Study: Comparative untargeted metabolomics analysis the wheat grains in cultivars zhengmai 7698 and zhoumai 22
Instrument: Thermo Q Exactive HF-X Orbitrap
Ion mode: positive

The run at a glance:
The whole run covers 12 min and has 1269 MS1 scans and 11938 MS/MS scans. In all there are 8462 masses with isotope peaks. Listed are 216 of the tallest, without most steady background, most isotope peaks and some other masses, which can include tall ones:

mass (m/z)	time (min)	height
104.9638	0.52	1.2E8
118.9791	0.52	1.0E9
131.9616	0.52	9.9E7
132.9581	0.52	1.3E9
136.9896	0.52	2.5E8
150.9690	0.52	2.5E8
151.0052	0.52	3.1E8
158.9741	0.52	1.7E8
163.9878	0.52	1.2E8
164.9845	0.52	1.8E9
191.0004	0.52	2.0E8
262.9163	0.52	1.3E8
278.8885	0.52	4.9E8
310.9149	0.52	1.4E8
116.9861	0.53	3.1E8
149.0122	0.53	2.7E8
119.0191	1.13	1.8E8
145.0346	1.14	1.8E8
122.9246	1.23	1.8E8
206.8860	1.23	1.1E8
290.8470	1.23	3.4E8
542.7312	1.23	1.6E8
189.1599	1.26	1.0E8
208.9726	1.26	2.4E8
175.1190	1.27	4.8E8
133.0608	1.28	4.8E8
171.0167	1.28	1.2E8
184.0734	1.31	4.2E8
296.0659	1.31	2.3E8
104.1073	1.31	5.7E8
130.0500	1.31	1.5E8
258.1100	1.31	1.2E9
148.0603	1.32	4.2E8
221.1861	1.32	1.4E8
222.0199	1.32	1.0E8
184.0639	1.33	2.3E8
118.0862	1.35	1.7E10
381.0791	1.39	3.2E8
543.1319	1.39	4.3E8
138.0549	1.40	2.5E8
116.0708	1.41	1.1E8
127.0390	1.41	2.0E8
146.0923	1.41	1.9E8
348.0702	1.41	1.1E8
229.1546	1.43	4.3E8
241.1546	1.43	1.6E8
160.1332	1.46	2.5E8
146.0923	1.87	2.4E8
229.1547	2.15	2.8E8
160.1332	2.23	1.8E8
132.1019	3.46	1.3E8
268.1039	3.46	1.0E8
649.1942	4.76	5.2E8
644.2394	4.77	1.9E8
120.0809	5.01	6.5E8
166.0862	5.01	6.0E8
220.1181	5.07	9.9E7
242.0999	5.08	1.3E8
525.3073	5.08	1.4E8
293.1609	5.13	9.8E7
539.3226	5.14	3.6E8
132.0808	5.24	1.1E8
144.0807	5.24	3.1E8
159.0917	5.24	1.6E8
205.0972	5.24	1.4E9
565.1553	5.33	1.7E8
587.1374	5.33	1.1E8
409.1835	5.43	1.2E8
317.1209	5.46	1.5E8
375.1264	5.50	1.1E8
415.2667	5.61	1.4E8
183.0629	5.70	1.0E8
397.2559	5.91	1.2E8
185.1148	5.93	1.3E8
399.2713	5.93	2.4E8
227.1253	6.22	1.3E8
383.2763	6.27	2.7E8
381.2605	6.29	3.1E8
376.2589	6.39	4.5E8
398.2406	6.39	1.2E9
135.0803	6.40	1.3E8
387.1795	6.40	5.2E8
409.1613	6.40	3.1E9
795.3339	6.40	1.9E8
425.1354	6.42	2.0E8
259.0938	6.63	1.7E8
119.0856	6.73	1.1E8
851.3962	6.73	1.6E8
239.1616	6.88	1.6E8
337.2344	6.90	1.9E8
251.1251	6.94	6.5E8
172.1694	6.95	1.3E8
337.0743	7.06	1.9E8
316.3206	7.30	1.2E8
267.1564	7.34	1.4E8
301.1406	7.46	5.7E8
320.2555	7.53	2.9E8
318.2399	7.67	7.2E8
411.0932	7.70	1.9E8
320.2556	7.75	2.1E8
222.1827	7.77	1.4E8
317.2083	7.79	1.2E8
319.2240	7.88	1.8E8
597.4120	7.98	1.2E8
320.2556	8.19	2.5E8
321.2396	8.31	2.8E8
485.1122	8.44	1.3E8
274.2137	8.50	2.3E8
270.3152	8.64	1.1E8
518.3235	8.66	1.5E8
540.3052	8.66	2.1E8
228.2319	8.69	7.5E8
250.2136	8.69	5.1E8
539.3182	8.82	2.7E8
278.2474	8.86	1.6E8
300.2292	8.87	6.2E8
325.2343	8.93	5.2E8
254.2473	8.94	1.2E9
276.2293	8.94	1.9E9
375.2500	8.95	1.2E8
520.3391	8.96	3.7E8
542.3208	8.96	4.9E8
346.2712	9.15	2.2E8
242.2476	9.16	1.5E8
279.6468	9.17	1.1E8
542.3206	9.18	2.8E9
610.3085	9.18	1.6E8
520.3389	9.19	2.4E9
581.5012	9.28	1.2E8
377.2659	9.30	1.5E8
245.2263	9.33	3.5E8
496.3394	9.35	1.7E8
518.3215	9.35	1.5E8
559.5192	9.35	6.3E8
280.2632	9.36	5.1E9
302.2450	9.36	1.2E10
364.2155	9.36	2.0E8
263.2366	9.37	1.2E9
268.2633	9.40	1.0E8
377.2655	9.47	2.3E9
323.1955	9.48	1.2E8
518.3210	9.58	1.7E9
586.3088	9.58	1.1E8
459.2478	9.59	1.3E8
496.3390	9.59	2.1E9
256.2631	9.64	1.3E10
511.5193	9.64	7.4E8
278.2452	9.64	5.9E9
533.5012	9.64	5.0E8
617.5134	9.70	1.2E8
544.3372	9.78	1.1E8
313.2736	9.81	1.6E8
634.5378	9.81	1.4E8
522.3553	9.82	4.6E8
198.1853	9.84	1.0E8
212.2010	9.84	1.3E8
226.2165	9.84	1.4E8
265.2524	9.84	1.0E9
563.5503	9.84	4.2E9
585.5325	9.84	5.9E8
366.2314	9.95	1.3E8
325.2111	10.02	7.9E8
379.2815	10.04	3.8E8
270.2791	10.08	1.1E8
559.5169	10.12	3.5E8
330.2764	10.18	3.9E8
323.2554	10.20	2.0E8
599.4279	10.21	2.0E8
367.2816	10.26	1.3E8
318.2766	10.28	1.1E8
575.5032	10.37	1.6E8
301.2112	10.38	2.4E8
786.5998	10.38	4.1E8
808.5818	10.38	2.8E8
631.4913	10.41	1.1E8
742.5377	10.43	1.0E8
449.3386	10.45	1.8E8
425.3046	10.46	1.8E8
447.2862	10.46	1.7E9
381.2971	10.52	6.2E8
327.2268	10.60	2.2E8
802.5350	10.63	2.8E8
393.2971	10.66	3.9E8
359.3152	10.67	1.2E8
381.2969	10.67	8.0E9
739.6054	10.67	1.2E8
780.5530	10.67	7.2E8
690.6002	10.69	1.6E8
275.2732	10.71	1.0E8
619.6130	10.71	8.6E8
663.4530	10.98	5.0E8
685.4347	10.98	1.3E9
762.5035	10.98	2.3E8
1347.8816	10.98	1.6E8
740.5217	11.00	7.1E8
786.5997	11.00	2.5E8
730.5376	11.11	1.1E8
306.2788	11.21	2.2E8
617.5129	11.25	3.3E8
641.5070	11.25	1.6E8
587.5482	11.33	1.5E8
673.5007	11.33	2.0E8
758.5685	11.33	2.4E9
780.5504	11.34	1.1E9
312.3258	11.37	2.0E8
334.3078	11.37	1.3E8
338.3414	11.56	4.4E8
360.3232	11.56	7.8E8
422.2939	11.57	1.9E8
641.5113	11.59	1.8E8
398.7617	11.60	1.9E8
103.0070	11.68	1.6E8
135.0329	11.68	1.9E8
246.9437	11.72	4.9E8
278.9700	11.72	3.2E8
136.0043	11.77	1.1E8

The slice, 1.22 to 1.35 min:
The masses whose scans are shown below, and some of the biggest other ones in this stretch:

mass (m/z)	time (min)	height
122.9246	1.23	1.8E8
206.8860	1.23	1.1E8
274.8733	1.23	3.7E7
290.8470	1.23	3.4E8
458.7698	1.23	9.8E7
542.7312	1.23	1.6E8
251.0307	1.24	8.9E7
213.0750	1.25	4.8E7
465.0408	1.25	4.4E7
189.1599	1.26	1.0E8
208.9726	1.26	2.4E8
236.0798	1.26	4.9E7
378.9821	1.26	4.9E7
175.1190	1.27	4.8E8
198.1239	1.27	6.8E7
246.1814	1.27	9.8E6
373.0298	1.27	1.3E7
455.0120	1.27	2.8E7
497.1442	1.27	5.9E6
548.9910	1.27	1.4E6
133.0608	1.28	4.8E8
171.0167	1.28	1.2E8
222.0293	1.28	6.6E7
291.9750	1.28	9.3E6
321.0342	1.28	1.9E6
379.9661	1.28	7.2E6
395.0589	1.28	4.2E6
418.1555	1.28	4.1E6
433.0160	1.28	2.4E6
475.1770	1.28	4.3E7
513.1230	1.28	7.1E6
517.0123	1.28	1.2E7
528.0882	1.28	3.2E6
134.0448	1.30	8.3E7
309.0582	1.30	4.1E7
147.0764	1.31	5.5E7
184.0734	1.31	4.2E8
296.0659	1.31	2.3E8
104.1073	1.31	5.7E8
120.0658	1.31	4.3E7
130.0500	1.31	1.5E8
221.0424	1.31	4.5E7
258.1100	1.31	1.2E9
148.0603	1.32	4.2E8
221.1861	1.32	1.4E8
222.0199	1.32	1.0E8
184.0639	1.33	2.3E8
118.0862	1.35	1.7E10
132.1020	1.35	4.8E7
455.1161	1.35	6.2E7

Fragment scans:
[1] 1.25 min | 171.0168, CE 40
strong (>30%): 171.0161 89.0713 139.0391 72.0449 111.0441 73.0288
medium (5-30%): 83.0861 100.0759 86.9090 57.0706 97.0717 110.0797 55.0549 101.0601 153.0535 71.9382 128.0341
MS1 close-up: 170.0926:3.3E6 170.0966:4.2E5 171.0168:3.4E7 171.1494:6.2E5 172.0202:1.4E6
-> Best ion formula, uncertain: C4H8KN2O3+. This ion alone may not settle the call.

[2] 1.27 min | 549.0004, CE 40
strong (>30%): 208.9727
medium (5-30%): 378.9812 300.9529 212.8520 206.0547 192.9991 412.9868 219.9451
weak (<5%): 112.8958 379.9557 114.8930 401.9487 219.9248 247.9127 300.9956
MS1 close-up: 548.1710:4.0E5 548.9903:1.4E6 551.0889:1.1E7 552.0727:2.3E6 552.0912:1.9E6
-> Reads as inorganic or metal-containing ion.

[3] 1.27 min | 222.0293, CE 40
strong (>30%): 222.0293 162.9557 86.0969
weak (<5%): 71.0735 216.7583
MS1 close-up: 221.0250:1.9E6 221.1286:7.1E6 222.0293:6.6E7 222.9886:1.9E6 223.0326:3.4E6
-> Ion C5H14KNO4P+, likely [M+K]+ of C5H14NO4P; structure open.
Peaks:
- 86.0969 C5H12N+
- 162.9557 C2H5KO4P+ loss of C3H9N
- 222.0293 C5H14KNO4P+ (precursor)
Candidates for C5H14NO4P [M+K]+, with the chance of each:
- Phosphocholine, C[N+](C)(C)CCOP(=O)([O-])O 0.32
- other 0.68

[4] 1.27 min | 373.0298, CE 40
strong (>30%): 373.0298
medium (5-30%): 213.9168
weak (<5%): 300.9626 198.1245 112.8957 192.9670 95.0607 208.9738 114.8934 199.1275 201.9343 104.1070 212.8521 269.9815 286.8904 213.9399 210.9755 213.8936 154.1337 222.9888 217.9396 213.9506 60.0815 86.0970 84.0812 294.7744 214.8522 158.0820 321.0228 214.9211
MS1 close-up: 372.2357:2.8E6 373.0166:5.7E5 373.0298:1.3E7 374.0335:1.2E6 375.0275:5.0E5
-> Ion formula C9H19KO11P+; adduct and structure open. This ion alone may not settle the call.

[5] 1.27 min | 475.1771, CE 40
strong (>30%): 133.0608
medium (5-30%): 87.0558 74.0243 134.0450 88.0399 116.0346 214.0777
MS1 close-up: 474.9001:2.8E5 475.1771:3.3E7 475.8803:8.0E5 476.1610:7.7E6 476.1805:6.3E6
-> Small ions: 116.0346 C4H6NO3+, 88.0399 C3H6NO2+, 87.0558 C3H7N2O+, 74.0243 C2H4NO2+.

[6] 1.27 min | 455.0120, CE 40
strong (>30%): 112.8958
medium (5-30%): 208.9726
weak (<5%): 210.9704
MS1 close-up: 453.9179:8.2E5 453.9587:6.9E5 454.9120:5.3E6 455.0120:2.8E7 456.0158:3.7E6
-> Reads as inorganic or metal-containing ion.

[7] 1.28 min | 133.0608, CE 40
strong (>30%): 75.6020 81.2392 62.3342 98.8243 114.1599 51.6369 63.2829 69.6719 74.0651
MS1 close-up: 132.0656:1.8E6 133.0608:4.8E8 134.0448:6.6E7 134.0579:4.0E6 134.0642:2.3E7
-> Ion formula C4H9N2O3+; adduct and structure open. This scan alone may not settle the call. Much of the strong signal is not assigned to this ion.

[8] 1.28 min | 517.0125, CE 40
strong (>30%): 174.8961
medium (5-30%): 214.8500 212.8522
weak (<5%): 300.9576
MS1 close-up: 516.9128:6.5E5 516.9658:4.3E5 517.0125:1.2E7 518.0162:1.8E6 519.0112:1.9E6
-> Reads as inorganic or metal-containing ion.

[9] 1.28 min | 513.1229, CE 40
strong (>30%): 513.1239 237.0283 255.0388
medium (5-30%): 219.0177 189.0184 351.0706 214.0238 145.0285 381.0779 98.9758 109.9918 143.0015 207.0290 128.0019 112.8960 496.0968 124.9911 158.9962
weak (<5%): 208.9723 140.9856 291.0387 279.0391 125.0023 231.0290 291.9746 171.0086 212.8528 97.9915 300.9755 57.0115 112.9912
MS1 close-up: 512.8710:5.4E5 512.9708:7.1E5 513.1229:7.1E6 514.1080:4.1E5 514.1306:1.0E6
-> Formula candidates: C16H26N4O13P+ 0.71. Top candidate: [M+H]+ of C16H25N4O13P. Assuming C16H26N4O13P+: fragments: 496.0968 C16H23N3O13P+, 291.0387 C9H12N2O7P+, 279.0391 C8H12N2O7P+, 255.0388 C6H12N2O7P+, 237.0283 C6H10N2O6P+, 219.0177 C6H8N2O5P+, 214.0238 C3H9N3O6P+, 158.9962 C4H4N2O3P+. Mass differences fit C6H10O5 to 351.0706, C12H20O10 to 189.0184.

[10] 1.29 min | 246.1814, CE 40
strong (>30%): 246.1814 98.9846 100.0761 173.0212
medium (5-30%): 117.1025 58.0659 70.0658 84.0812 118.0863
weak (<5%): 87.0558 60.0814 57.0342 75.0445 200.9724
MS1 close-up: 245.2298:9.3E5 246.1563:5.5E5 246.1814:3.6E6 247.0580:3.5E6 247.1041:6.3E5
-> Ion formula C11H24N3O3+; adduct and structure open. This scan alone may not settle the call.

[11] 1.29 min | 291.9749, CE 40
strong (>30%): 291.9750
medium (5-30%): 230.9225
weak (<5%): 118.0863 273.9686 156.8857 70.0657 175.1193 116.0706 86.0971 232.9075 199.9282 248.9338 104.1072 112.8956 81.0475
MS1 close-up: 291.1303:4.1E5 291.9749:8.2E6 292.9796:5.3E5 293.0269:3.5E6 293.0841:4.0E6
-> Reads as inorganic or metal-containing ion.

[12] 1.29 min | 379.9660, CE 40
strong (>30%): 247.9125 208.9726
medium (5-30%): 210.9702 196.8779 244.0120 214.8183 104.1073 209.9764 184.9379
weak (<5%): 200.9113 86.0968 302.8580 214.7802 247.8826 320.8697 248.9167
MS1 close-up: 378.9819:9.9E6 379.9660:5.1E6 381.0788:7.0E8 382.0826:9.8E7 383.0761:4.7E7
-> Reads as inorganic or metal-containing ion.

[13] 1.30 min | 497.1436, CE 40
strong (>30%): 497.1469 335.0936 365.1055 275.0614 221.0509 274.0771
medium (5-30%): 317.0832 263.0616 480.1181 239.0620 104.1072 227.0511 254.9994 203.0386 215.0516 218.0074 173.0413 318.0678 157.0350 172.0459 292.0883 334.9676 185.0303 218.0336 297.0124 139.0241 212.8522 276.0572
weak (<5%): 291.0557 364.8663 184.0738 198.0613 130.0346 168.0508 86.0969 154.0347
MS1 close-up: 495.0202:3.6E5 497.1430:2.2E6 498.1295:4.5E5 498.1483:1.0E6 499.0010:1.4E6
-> Mass differences fit NH3 to 480.1181, C6H10O5 to 335.0936. Small ions: 104.1072 C5H14NO+, 86.0969 C5H12N+.

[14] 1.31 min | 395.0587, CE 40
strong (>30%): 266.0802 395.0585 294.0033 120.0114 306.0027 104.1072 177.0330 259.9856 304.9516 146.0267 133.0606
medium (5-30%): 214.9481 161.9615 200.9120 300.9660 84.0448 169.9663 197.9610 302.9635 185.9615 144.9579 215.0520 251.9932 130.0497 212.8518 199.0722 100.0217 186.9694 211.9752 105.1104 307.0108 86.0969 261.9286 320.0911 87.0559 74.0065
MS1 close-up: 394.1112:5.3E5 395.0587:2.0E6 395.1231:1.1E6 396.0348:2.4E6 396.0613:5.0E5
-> Reads as inorganic or metal-containing ion. This scan alone may not settle the call.

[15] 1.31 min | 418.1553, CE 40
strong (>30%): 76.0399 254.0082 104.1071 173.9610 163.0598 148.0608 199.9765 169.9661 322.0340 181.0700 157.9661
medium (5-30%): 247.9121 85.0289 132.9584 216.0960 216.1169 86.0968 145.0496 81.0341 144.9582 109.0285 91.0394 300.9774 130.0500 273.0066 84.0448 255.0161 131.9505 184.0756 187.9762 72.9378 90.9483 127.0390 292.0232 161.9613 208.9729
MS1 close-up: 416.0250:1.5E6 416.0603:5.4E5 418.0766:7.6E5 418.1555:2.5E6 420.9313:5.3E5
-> Small ions: 130.0500 C5H8NO3+, 104.1071 C5H14NO+, 91.0394 C3H7O3+, 86.0968 C5H12N+, 85.0289 C4H5O2+, 84.0448 C4H6NO+, 81.0341 C5H5O+, 76.0399 C2H6NO2+.

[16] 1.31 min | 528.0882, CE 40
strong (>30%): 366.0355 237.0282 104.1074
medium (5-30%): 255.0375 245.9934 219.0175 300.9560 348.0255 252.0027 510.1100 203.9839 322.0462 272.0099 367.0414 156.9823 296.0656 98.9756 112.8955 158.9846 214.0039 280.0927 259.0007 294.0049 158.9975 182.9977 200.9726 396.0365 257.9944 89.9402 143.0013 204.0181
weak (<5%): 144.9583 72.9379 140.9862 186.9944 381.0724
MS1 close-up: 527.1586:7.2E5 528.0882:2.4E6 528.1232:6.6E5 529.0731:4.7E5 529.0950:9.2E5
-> Mass differences fit C6H10O5 to 366.0355, C6H12O6 to 348.0255, C12H20O10 to 203.9839. Small ions: 104.1074 C5H14NO+.

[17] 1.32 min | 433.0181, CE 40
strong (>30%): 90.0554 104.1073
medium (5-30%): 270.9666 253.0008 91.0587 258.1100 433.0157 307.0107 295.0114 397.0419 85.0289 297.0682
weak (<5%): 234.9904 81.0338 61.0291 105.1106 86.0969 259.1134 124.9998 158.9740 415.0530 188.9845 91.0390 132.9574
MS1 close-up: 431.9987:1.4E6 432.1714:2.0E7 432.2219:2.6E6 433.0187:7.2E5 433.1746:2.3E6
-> Small ions: 104.1073 C5H14NO+, 90.0554 C3H8NO2+, 85.0289 C4H5O2+. The spectrum may be mixed.

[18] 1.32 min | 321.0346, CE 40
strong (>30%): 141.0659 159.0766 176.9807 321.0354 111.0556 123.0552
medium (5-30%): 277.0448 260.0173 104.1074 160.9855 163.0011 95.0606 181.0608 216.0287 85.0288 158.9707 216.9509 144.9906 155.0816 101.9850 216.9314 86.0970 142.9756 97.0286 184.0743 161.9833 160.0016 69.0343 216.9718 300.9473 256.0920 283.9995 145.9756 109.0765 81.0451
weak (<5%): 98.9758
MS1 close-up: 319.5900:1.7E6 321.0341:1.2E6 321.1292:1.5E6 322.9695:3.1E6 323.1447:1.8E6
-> Small ions: 111.0556 C5H7N2O+, 109.0765 C6H9N2+, 104.1074 C5H14NO+, 95.0606 C5H7N2+, 86.0970 C5H12N+, 85.0288 C4H5O2+, 81.0451 C4H5N2+, 69.0343 C4H5O+. The spectrum may be mixed.

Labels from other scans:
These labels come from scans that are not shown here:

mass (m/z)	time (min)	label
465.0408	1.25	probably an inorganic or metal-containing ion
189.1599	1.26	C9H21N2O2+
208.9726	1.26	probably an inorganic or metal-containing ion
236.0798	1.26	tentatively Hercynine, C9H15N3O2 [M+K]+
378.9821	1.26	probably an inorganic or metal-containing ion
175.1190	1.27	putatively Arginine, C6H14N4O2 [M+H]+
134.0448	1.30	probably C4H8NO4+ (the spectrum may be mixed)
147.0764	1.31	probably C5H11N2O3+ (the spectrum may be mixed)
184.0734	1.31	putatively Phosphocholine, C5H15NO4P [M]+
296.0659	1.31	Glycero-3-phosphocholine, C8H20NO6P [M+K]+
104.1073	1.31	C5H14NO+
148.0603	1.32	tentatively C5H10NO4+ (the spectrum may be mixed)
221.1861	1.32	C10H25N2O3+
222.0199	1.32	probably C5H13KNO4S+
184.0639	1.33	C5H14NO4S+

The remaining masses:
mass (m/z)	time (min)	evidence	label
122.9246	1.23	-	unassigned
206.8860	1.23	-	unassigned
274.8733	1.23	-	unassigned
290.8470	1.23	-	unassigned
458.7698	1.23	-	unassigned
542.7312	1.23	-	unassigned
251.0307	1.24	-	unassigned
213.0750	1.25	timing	probably [M+K]+ of the molecule that gives 175.1190 (putatively Arginine)
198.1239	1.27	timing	probably [M+H]+ of the molecule that gives 236.0798 (tentatively Hercynine)
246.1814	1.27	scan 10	probably C11H24N3O3+
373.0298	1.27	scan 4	probably C9H19KO11P+
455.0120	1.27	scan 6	probably an inorganic or metal-containing ion
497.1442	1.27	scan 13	unassigned
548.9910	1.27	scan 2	probably an inorganic or metal-containing ion
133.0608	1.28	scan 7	probably C4H9N2O3+ (the spectrum may be mixed)
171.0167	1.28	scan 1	tentatively C4H8KN2O3+
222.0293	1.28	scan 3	probably C5H14NO4P [M+K]+
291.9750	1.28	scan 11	probably an inorganic or metal-containing ion
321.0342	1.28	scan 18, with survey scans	probably an isotope peak of 319.0334
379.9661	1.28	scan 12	probably an inorganic or metal-containing ion
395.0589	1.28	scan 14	probably an inorganic or metal-containing ion
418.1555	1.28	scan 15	unassigned
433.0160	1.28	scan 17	unassigned
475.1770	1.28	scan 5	unassigned
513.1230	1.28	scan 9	unassigned
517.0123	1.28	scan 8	probably an inorganic or metal-containing ion
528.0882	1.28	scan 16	unassigned
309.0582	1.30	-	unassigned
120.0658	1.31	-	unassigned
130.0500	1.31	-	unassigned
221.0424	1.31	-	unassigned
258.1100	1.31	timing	probably [M+H]+ of the molecule that gives 296.0659 (Glycero-3-phosphocholine)
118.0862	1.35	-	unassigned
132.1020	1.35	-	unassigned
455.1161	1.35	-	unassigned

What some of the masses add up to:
- At 1.26 min, 2 masses probably come from one molecule, tentatively Hercynine (C9H15N3O2): 236.0798 [M+K]+ and 198.1239 [M+H]+.
- At 1.27 min, 2 masses probably come from one molecule, putatively Arginine (C6H14N4O2): 175.1190 [M+H]+ and 213.0750 [M+K]+.
- At 1.31 min, 2 masses probably come from one molecule, Glycero-3-phosphocholine (C8H20NO6P): 296.0659 [M+K]+ and 258.1100 [M+H]+.